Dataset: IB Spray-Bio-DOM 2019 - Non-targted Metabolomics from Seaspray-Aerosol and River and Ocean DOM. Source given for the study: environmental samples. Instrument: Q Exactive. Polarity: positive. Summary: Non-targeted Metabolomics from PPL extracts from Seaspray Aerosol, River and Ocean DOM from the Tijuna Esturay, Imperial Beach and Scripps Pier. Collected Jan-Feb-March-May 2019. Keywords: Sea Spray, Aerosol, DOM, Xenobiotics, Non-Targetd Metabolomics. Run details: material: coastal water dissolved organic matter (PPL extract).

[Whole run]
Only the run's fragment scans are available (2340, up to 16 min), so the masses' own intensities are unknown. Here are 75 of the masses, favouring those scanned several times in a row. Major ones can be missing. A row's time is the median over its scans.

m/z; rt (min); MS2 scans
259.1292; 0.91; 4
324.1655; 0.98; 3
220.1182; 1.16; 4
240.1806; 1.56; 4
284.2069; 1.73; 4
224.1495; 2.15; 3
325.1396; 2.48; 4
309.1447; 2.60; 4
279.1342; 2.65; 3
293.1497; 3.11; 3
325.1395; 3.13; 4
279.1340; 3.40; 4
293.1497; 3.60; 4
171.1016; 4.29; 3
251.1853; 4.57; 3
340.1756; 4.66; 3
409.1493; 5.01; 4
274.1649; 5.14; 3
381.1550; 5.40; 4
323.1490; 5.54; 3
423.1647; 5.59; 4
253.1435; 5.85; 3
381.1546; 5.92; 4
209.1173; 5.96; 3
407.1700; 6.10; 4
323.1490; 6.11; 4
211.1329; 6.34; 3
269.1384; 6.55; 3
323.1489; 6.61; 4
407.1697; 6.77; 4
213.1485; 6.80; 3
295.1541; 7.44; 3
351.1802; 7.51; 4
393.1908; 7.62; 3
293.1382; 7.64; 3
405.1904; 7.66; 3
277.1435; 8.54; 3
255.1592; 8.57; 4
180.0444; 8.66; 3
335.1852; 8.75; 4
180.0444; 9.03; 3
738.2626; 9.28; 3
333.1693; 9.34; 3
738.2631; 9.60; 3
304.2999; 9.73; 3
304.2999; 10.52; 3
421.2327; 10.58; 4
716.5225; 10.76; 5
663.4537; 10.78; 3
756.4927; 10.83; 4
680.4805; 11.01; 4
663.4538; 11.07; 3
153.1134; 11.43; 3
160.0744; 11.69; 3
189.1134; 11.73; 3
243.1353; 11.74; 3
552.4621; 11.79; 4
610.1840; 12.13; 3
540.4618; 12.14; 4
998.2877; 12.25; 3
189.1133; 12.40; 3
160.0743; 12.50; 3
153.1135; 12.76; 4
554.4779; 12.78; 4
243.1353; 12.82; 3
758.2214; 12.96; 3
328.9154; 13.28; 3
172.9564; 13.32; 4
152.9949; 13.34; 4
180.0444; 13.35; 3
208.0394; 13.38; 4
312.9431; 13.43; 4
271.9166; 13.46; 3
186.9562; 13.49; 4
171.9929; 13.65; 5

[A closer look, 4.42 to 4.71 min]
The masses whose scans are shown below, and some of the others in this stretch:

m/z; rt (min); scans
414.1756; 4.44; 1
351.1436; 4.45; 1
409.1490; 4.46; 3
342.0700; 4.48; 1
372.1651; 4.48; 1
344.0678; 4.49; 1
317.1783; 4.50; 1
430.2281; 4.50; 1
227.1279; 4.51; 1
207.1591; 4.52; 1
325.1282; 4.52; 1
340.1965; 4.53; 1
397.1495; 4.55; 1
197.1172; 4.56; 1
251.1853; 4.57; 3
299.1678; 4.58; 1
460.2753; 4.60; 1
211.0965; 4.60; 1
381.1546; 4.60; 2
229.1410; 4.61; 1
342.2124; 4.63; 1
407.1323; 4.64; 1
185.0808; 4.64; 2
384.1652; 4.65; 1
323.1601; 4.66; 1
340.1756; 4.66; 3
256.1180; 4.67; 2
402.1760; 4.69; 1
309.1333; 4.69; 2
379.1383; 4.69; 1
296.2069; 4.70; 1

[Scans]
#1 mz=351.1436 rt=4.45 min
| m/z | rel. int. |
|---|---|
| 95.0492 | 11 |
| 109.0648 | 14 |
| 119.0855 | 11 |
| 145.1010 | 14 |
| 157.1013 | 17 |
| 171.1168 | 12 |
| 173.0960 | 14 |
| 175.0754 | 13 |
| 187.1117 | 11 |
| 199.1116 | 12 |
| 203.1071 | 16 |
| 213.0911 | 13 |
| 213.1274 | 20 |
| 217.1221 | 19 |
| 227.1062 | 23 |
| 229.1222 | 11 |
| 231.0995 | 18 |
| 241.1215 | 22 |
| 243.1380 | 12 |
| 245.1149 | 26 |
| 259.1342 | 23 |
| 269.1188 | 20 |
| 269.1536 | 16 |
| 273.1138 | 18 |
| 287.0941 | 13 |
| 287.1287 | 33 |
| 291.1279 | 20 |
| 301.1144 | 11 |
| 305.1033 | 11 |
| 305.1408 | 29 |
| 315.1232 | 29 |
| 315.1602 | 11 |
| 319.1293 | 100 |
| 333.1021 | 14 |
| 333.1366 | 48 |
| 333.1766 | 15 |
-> Mass differences fit 2 H2O to 315.1232, CH2O2 + H2O to 287.1287. Fragments with one fitting formula: 171.1168 C13H15+, 157.1013 C12H13+, 145.1010 C11H13+, 119.0855 C9H11+, 109.0648 C7H9O+, 95.0492 C6H7O+.

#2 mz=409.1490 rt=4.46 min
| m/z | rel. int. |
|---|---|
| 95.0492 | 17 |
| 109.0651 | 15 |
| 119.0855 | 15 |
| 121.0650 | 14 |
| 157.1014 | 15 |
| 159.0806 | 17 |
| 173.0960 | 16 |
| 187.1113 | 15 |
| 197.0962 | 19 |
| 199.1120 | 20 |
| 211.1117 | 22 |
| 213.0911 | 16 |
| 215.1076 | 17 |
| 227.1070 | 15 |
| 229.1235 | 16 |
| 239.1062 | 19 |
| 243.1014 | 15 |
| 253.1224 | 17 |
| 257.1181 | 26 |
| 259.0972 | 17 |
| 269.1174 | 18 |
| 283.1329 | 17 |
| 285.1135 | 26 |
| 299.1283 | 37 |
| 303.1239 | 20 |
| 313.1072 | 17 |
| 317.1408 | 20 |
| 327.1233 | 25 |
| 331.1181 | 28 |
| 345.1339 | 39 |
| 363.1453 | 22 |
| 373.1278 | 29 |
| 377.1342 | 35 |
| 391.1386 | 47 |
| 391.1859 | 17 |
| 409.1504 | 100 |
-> [M+H]+ of C20H24O9; probably Eurycomanone, C=C1C(O)C2(O)OCC34C(CC5C(C)=CC(=O)C(O)C5(C)C23)OC(=O)C(O)C14O or a near isomer.
Fragment ions: 409.1504: C20H25O9+ (precursor) | 391.1386: C20H23O8+ (loss of H2O) | 373.1278: C20H21O7+ (loss of 2 H2O) | 345.1339: C19H21O6+ (loss of CH2O2 + H2O) | 331.1181: C18H19O6+ (loss of C2H6O3) | 327.1233: C19H19O5+ | 313.1072: C18H17O5+ | 303.1239: C17H19O5+ | 299.1283: C18H19O4+ | 283.1329: C18H19O3+ | 269.1174: C17H17O3+ | 259.0972: C15H15O4+ | 257.1181: C16H17O3+ | 253.1224: C17H17O2+ | 243.1014: C15H15O3+ | 239.1062: C16H15O2+ | 227.1070: C15H15O2+ | 215.1076: C14H15O2+ | 213.0911: C14H13O2+ | 211.1117: C15H15O+ | 199.1120: C14H15O+ | 197.0962: C14H13O+ | 187.1113: C13H15O+ | 173.0960: C12H13O+ | 159.0806: C11H11O+ | 157.1014: C12H13+ | 121.0650: C8H9O+ | 119.0855: C9H11+ | 109.0651: C7H9O+ | 95.0492: C6H7O+
Chance of each structure for C20H24O9 [M+H]+: Eurycomanone, C=C1C(O)C2(O)OCC34C(CC5C(C)=CC(=O)C(O)C5(C)C23)OC(=O)C(O)C14O, p=0.44 | CC1=CC(=O)C(O)C2(C)C1CC1OC(=O)C(O)C3(O)C(C)C4(O)C(=O)OCC13C42, p=0.17 | CC1C(=O)OC2C(O)C34C5CC(C(C)(C)C)C36CC(=O)OC6OC4(C(=O)O5)C12O, p=0.07 | CC1=CC(=O)C(O)C2(C)C1CC1OC(=O)CC3(O)C4(CO4)C(O)C4(O)OCC13C42 (in silico), p=0.03 | none of these, p=0.29

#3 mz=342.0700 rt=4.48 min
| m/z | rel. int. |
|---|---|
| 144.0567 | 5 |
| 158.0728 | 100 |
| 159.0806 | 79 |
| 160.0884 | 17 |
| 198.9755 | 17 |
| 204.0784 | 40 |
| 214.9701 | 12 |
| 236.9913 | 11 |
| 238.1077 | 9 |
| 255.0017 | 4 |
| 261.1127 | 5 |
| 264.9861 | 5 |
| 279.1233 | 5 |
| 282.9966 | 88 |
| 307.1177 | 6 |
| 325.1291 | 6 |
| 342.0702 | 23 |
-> Ion formula probably C15H21BrNO3+.
Fragment ions: 342.0702: C15H21BrNO3+ (precursor) | 282.9966: C12H12BrO3+ (loss of C3H9N) | 264.9861: C12H10BrO2+ | 255.0017: C11H12BrO2+ (loss of C4H9NO) | 236.9913: C11H10BrO+ | 214.9701: C8H8BrO2+ | 204.0784: C12H12O3+• | 198.9755: C8H8BrO+ | 160.0884: C11H12O+• | 159.0806: C11H11O+ | 158.0728: C11H10O+•

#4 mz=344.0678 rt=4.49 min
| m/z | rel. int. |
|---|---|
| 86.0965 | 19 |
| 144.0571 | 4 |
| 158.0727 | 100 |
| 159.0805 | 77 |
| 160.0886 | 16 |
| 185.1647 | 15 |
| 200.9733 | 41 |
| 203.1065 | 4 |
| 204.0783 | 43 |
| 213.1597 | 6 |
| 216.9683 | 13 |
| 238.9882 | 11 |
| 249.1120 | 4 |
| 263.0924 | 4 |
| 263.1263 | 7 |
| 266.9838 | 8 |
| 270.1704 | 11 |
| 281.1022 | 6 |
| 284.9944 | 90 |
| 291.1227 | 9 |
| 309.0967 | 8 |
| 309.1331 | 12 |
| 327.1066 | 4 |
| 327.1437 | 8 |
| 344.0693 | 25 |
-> Probably not a sample metabolite as such: calcium adduct ion, CaC9H22NO8S+.

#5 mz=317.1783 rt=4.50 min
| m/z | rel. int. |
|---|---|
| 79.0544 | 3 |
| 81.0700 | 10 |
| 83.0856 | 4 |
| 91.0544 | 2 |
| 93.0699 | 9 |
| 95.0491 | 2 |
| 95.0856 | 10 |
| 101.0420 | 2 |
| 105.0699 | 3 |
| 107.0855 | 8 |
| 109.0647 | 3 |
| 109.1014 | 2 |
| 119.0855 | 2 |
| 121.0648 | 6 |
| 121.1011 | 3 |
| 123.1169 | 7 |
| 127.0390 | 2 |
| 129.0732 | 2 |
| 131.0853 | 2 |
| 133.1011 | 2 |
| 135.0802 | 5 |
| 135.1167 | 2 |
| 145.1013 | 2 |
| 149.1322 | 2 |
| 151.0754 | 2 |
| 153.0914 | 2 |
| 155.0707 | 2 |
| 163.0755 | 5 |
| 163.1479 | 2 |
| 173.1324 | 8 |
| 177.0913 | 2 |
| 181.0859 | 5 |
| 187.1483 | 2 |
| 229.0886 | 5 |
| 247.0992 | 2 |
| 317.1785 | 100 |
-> Ion formula probably C16H29O4S+. This ion alone may not settle the call.
Fragment ions: 317.1785: C16H29O4S+ (precursor) | 247.0992: C11H19O4S+ (loss of C5H10) | 229.0886: C11H17O3S+ (loss of C5H12O) | 187.1483: C14H19+ | 181.0859: C10H13O3+ | 173.1324: C13H17+ | 163.1479: C12H19+ | 163.0755: C10H11O2+ | 155.0707: C8H11O3+ | 153.0914: C9H13O2+ | 151.0754: C9H11O2+ | 149.1322: C11H17+ | 145.1013: C11H13+ | 135.1167: C10H15+ | 135.0802: C9H11O+ | 133.1011: C10H13+ | 131.0853: C10H11+ | 129.0732: C7H13S+ | 127.0390: C6H7O3+ | 123.1169: C9H15+ | 121.1011: C9H13+ | 121.0648: C8H9O+ | 119.0855: C9H11+ | 109.1014: C8H13+ | 109.0647: C7H9O+ | 107.0855: C8H11+ | 105.0699: C8H9+ | 101.0420: C5H9S+ | 95.0856: C7H11+ | 95.0491: C6H7O+ | 93.0699: C7H9+ | 91.0544: C7H7+ | 83.0856: C6H11+ | 81.0700: C6H9+ | 79.0544: C6H7+

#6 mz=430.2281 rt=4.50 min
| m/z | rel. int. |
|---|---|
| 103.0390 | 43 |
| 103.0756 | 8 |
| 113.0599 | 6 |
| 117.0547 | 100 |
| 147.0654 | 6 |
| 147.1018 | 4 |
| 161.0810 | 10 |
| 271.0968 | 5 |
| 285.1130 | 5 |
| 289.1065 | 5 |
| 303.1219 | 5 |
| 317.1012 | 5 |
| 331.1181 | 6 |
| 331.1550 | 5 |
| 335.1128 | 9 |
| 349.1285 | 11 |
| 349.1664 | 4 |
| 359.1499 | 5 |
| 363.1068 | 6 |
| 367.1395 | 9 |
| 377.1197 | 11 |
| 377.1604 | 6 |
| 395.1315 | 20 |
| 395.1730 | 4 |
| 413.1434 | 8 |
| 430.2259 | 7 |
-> Ion C17H36NO11+, likely [M+NH4]+ of C17H32O11; structure open.
Fragment ions: 430.2259: C17H36NO11+ (precursor) | 161.0810: C7H13O4+ | 147.1018: C7H15O3+ | 147.0654: C6H11O4+ | 117.0547: C5H9O3+ | 113.0599: C6H9O2+ | 103.0756: C5H11O2+ | 103.0390: C4H7O3+
Chance of each structure for C17H32O11 [M+NH4]+: COC(=O)COCCOCCOCCOCCOCCOCCOCC(=O)O, p=0.44 | none of these, p=0.56

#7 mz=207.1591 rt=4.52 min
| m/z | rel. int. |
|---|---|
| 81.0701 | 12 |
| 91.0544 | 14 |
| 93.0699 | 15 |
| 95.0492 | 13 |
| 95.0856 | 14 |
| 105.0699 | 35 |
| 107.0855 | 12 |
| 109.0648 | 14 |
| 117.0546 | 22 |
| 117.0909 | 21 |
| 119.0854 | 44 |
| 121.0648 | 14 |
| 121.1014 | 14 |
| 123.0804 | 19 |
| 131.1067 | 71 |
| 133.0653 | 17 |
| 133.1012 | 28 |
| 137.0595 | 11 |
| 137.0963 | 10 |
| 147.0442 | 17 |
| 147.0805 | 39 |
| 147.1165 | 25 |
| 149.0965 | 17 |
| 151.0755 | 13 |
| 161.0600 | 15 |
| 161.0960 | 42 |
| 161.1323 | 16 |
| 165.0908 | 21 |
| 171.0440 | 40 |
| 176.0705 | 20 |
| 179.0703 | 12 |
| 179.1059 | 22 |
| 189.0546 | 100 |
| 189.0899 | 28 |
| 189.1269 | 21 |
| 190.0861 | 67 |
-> Ion C10H23O4+, likely [M+H]+ of C10H22O4; structure open. Some main peaks are unassigned, so the spectrum may be mixed.

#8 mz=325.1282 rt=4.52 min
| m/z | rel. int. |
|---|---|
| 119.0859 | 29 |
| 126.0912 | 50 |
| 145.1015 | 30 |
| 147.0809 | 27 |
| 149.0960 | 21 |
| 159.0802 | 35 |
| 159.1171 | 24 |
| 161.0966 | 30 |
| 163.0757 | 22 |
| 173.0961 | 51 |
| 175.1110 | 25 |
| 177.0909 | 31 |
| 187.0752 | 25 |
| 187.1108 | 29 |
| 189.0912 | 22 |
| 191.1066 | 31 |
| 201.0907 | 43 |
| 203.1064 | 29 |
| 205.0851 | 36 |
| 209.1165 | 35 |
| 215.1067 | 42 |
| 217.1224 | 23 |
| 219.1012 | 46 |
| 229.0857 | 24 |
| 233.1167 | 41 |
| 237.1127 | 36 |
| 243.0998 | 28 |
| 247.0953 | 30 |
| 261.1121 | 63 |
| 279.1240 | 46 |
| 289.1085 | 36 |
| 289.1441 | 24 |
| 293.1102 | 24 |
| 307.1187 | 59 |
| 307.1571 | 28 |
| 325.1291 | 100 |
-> Ion C16H21O7+, likely [M+H]+ of C16H20O7; structure open.
Fragment ions: 325.1291: C16H21O7+ (precursor) | 307.1187: C16H19O6+ (loss of H2O) | 261.1121: C15H17O4+ (loss of CH2O2 + H2O) | 237.1127: C13H17O4+ (loss of C3H4O3) | 233.1167: C14H17O3+ (loss of C2H4O4) | 229.0857: C14H13O3+ | 219.1012: C13H15O3+ | 217.1224: C14H17O2+ | 215.1067: C14H15O2+ | 209.1165: C12H17O3+ | 203.1064: C13H15O2+ | 201.0907: C13H13O2+ | 191.1066: C12H15O2+ | 189.0912: C12H13O2+ | 187.0752: C12H11O2+ | 177.0909: C11H13O2+ | 175.1110: C12H15O+ | 173.0961: C12H13O+ | 163.0757: C10H11O2+ | 161.0966: C11H13O+ | 159.1171: C12H15+ | 159.0802: C11H11O+ | 149.0960: C10H13O+ | 147.0809: C10H11O+ | 145.1015: C11H13+ | 119.0859: C9H11+

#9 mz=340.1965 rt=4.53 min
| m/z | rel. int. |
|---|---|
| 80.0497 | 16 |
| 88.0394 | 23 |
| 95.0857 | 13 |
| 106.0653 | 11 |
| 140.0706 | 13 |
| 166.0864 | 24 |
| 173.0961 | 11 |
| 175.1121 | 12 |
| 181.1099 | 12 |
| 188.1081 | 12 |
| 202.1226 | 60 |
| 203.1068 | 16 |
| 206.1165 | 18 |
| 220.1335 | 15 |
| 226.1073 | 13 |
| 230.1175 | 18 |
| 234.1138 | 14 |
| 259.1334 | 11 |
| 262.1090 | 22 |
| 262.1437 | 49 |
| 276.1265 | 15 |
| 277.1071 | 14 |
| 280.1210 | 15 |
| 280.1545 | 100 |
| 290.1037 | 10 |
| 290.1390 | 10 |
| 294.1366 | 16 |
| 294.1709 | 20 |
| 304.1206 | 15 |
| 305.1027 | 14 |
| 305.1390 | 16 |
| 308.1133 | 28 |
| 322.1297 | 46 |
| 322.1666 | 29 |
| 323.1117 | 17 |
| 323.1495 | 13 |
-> Ion formula probably C14H30NO8+. A better scan would help confirm this. Some main peaks are unassigned, so the spectrum may be mixed.

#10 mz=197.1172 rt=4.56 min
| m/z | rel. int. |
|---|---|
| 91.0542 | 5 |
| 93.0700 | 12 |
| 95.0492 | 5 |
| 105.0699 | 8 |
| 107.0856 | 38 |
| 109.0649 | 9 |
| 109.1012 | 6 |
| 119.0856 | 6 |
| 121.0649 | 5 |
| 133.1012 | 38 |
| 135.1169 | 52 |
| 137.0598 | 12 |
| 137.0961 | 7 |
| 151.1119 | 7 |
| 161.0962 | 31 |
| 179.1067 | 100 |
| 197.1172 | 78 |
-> Neutral formula C11H16O3 ([M+H]+); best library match Loliolide, SMILES CC1(C)CC(O)CC2(C)OC(=O)C=C12.
Fragment ions: 197.1172: C11H17O3+ (precursor) | 179.1067: C11H15O2+ (loss of H2O) | 161.0962: C11H13O+ (loss of 2 H2O) | 151.1119: C10H15O+ (loss of CH2O2) | 137.0961: C9H13O+ (loss of C2H4O2) | 137.0598: C8H9O2+ (loss of C3H8O) | 135.1169: C10H15+ (loss of CH2O3) | 133.1012: C10H13+ (loss of CH2O2 + H2O) | 121.0649: C8H9O+ (loss of C3H8O2) | 119.0856: C9H11+ (loss of C2H6O3) | 109.1012: C8H13+ (loss of C3H4O3) | 109.0649: C7H9O+ (loss of C4H8O2) | 107.0856: C8H11+ (loss of C3H6O3) | 105.0699: C8H9+ (loss of C3H8O3) | 95.0492: C6H7O+ | 93.0700: C7H9+ | 91.0542: C7H7+

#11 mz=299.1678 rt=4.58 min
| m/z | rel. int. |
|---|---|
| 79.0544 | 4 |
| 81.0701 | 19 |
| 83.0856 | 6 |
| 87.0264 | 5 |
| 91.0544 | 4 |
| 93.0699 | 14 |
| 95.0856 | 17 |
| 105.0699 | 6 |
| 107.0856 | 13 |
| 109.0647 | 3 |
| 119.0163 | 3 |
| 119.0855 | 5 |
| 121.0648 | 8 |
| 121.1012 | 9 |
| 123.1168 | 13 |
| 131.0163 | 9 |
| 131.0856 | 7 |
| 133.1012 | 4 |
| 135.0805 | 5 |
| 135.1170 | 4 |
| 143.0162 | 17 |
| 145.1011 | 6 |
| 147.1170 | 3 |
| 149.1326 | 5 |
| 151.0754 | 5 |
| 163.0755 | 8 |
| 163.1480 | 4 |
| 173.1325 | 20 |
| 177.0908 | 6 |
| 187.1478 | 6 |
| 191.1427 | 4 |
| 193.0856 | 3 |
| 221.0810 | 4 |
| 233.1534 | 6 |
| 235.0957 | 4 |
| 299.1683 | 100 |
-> Ion formula probably C16H27O3S+. A better scan would help confirm this.
Fragment ions: 299.1683: C16H27O3S+ (precursor) | 233.1534: C15H21O2+ | 193.0856: C11H13O3+ | 191.1427: C13H19O+ | 187.1478: C14H19+ | 177.0908: C11H13O2+ | 173.1325: C13H17+ | 163.1480: C12H19+ | 163.0755: C10H11O2+ | 151.0754: C9H11O2+ | 149.1326: C11H17+ | 147.1170: C11H15+ | 145.1011: C11H13+ | 143.0162: C6H7O2S+ | 135.1170: C10H15+ | 135.0805: C9H11O+ | 133.1012: C10H13+ | 131.0856: C10H11+ | 131.0163: C5H7O2S+ | 123.1168: C9H15+ | 121.1012: C9H13+ | 121.0648: C8H9O+ | 119.0855: C9H11+ | 119.0163: C4H7O2S+ | 109.0647: C7H9O+ | 107.0856: C8H11+ | 105.0699: C8H9+ | 95.0856: C7H11+ | 93.0699: C7H9+ | 91.0544: C7H7+ | 87.0264: C4H7S+ | 83.0856: C6H11+ | 81.0701: C6H9+ | 79.0544: C6H7+

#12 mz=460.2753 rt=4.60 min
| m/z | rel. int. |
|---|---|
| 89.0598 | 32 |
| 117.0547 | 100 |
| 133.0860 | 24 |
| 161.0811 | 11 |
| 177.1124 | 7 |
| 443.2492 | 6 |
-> [M+NH4]+ of C19H38O11, probably COC(=O)COCCOCCOCCOCCOCCOCCOCCOCCO.
Fragment ions: 443.2492: C19H39O11+ (loss of NH3) | 177.1124: C8H17O4+ (*CCOCCOCCOCCO) | 161.0811: C7H13O4+ | 133.0860: C6H13O3+ (*CCOCCOCCO) | 117.0547: C5H9O3+ | 89.0598: C4H9O2+ (*CCOCCO)
Chance of each structure for C19H38O11 [M+NH4]+: COC(=O)COCCOCCOCCOCCOCCOCCOCCOCCO, p=0.74 | O=C(O)CCOCCOCCOCCOCCOCCOCCOCCOCCO, p=0.05 | none of these, p=0.21

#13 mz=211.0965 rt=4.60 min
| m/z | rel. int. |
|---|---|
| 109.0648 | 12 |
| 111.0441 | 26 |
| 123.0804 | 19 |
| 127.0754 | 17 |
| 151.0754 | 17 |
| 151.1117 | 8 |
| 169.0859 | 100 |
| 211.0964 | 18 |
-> Ion formula C11H15O4+; adduct and structure open.
Fragment ions: 211.0964: C11H15O4+ (precursor) | 169.0859: C9H13O3+ (loss of C2H2O) | 151.0754: C9H11O2+ (loss of C2H4O2) | 127.0754: C7H11O2+ (loss of C4H4O2) | 123.0804: C8H11O+ (loss of C3H4O3) | 111.0441: C6H7O2+ | 109.0648: C7H9O+

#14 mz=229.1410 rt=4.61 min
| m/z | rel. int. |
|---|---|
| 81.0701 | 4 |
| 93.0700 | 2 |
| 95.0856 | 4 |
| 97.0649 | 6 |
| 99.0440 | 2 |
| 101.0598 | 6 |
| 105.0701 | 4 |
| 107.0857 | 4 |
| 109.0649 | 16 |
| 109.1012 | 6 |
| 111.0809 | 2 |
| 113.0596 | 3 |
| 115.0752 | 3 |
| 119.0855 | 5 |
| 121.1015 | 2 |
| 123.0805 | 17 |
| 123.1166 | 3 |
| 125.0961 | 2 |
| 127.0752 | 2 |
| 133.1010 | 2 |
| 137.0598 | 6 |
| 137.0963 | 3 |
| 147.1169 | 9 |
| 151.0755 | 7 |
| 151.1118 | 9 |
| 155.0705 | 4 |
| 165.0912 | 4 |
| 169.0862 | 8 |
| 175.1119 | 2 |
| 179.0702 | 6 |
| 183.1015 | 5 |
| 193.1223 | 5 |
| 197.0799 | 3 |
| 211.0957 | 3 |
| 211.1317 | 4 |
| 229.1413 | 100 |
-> Ion C10H22NaO4+, likely [M+Na]+ of C10H22O4; structure open. This ion alone may not settle the call.
Fragment ions: 229.1413: C10H22NaO4+ (precursor) | 151.1118: C10H15O+ | 137.0963: C9H13O+ | 133.1010: C10H13+ | 127.0752: C7H11O2+ | 125.0961: C8H13O+ | 123.1166: C9H15+ | 123.0805: C8H11O+ | 121.1015: C9H13+ | 119.0855: C9H11+ | 115.0752: C6H11O2+ | 113.0596: C6H9O2+ | 111.0809: C7H11O+ | 109.1012: C8H13+ | 109.0649: C7H9O+ | 107.0857: C8H11+ | 105.0701: C8H9+ | 101.0598: C5H9O2+ | 99.0440: C5H7O2+ | 97.0649: C6H9O+ | 95.0856: C7H11+ | 93.0700: C7H9+ | 81.0701: C6H9+

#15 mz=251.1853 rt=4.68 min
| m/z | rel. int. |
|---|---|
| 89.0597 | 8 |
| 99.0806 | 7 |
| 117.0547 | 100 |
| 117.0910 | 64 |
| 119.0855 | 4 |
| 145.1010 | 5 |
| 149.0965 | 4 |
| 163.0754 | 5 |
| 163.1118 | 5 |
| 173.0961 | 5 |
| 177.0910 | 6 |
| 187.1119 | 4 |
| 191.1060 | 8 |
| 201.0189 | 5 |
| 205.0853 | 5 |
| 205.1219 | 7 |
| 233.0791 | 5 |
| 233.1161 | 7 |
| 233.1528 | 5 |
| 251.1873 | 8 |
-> Ion C12H27O5+, likely [M+H]+ of C12H26O5; structure open.
Fragment ions: 251.1873: C12H27O5+ (precursor) | 163.1118: C11H15O+ | 149.0965: C10H13O+ | 119.0855: C9H11+ | 117.0910: C6H13O2+ | 117.0547: C5H9O3+ | 99.0806: C6H11O+ | 89.0597: C4H9O2+

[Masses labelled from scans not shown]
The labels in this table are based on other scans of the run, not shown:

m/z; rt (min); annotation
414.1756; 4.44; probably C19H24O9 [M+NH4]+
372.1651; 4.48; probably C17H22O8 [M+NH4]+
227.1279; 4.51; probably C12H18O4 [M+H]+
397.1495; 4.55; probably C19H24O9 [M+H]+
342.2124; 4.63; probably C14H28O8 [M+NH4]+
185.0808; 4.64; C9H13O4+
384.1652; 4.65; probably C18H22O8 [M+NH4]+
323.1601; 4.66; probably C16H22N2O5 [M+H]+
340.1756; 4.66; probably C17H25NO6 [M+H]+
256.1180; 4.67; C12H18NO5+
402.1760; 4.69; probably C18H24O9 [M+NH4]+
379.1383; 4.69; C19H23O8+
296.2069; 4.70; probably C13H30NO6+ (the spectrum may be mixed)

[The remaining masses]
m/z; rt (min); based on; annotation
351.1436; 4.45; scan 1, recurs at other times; unlabelled (perhaps background, or a peak's tail)
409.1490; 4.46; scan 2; likely Eurycomanone or an isomer, C20H24O9 [M+H]+
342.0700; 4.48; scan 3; tentatively C15H21BrNO3+
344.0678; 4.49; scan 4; probably a calcium adduct ion
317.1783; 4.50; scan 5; tentatively C16H29O4S+
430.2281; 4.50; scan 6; probably C17H32O11 [M+NH4]+
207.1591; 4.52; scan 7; probably C10H22O4 [M+H]+ (the spectrum may be mixed)
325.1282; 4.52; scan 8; probably C16H20O7 [M+H]+
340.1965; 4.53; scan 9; tentatively C14H30NO8+ (the spectrum may be mixed)
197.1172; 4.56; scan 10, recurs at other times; putatively Loliolide, C11H16O3 [M+H]+ (perhaps background, or a peak's tail)
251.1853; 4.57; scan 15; probably C12H26O5 [M+H]+
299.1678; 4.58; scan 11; tentatively C16H27O3S+
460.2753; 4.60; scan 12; likely COC(=O)COCCOCCOCCOCCOCCOCCOCCOCCO, C19H38O11 [M+NH4]+, usually a lab contaminant
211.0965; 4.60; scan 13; C11H15O4+
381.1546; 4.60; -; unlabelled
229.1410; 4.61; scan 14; probably C10H22O4 [M+Na]+
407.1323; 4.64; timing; probably [M+Na]+ of the molecule that gives 402.1760 (C18H24O9)
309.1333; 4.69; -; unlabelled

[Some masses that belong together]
- At 4.69 min, 2 masses probably come from one molecule, C18H24O9: 402.1760 [M+NH4]+ and 407.1323 [M+Na]+.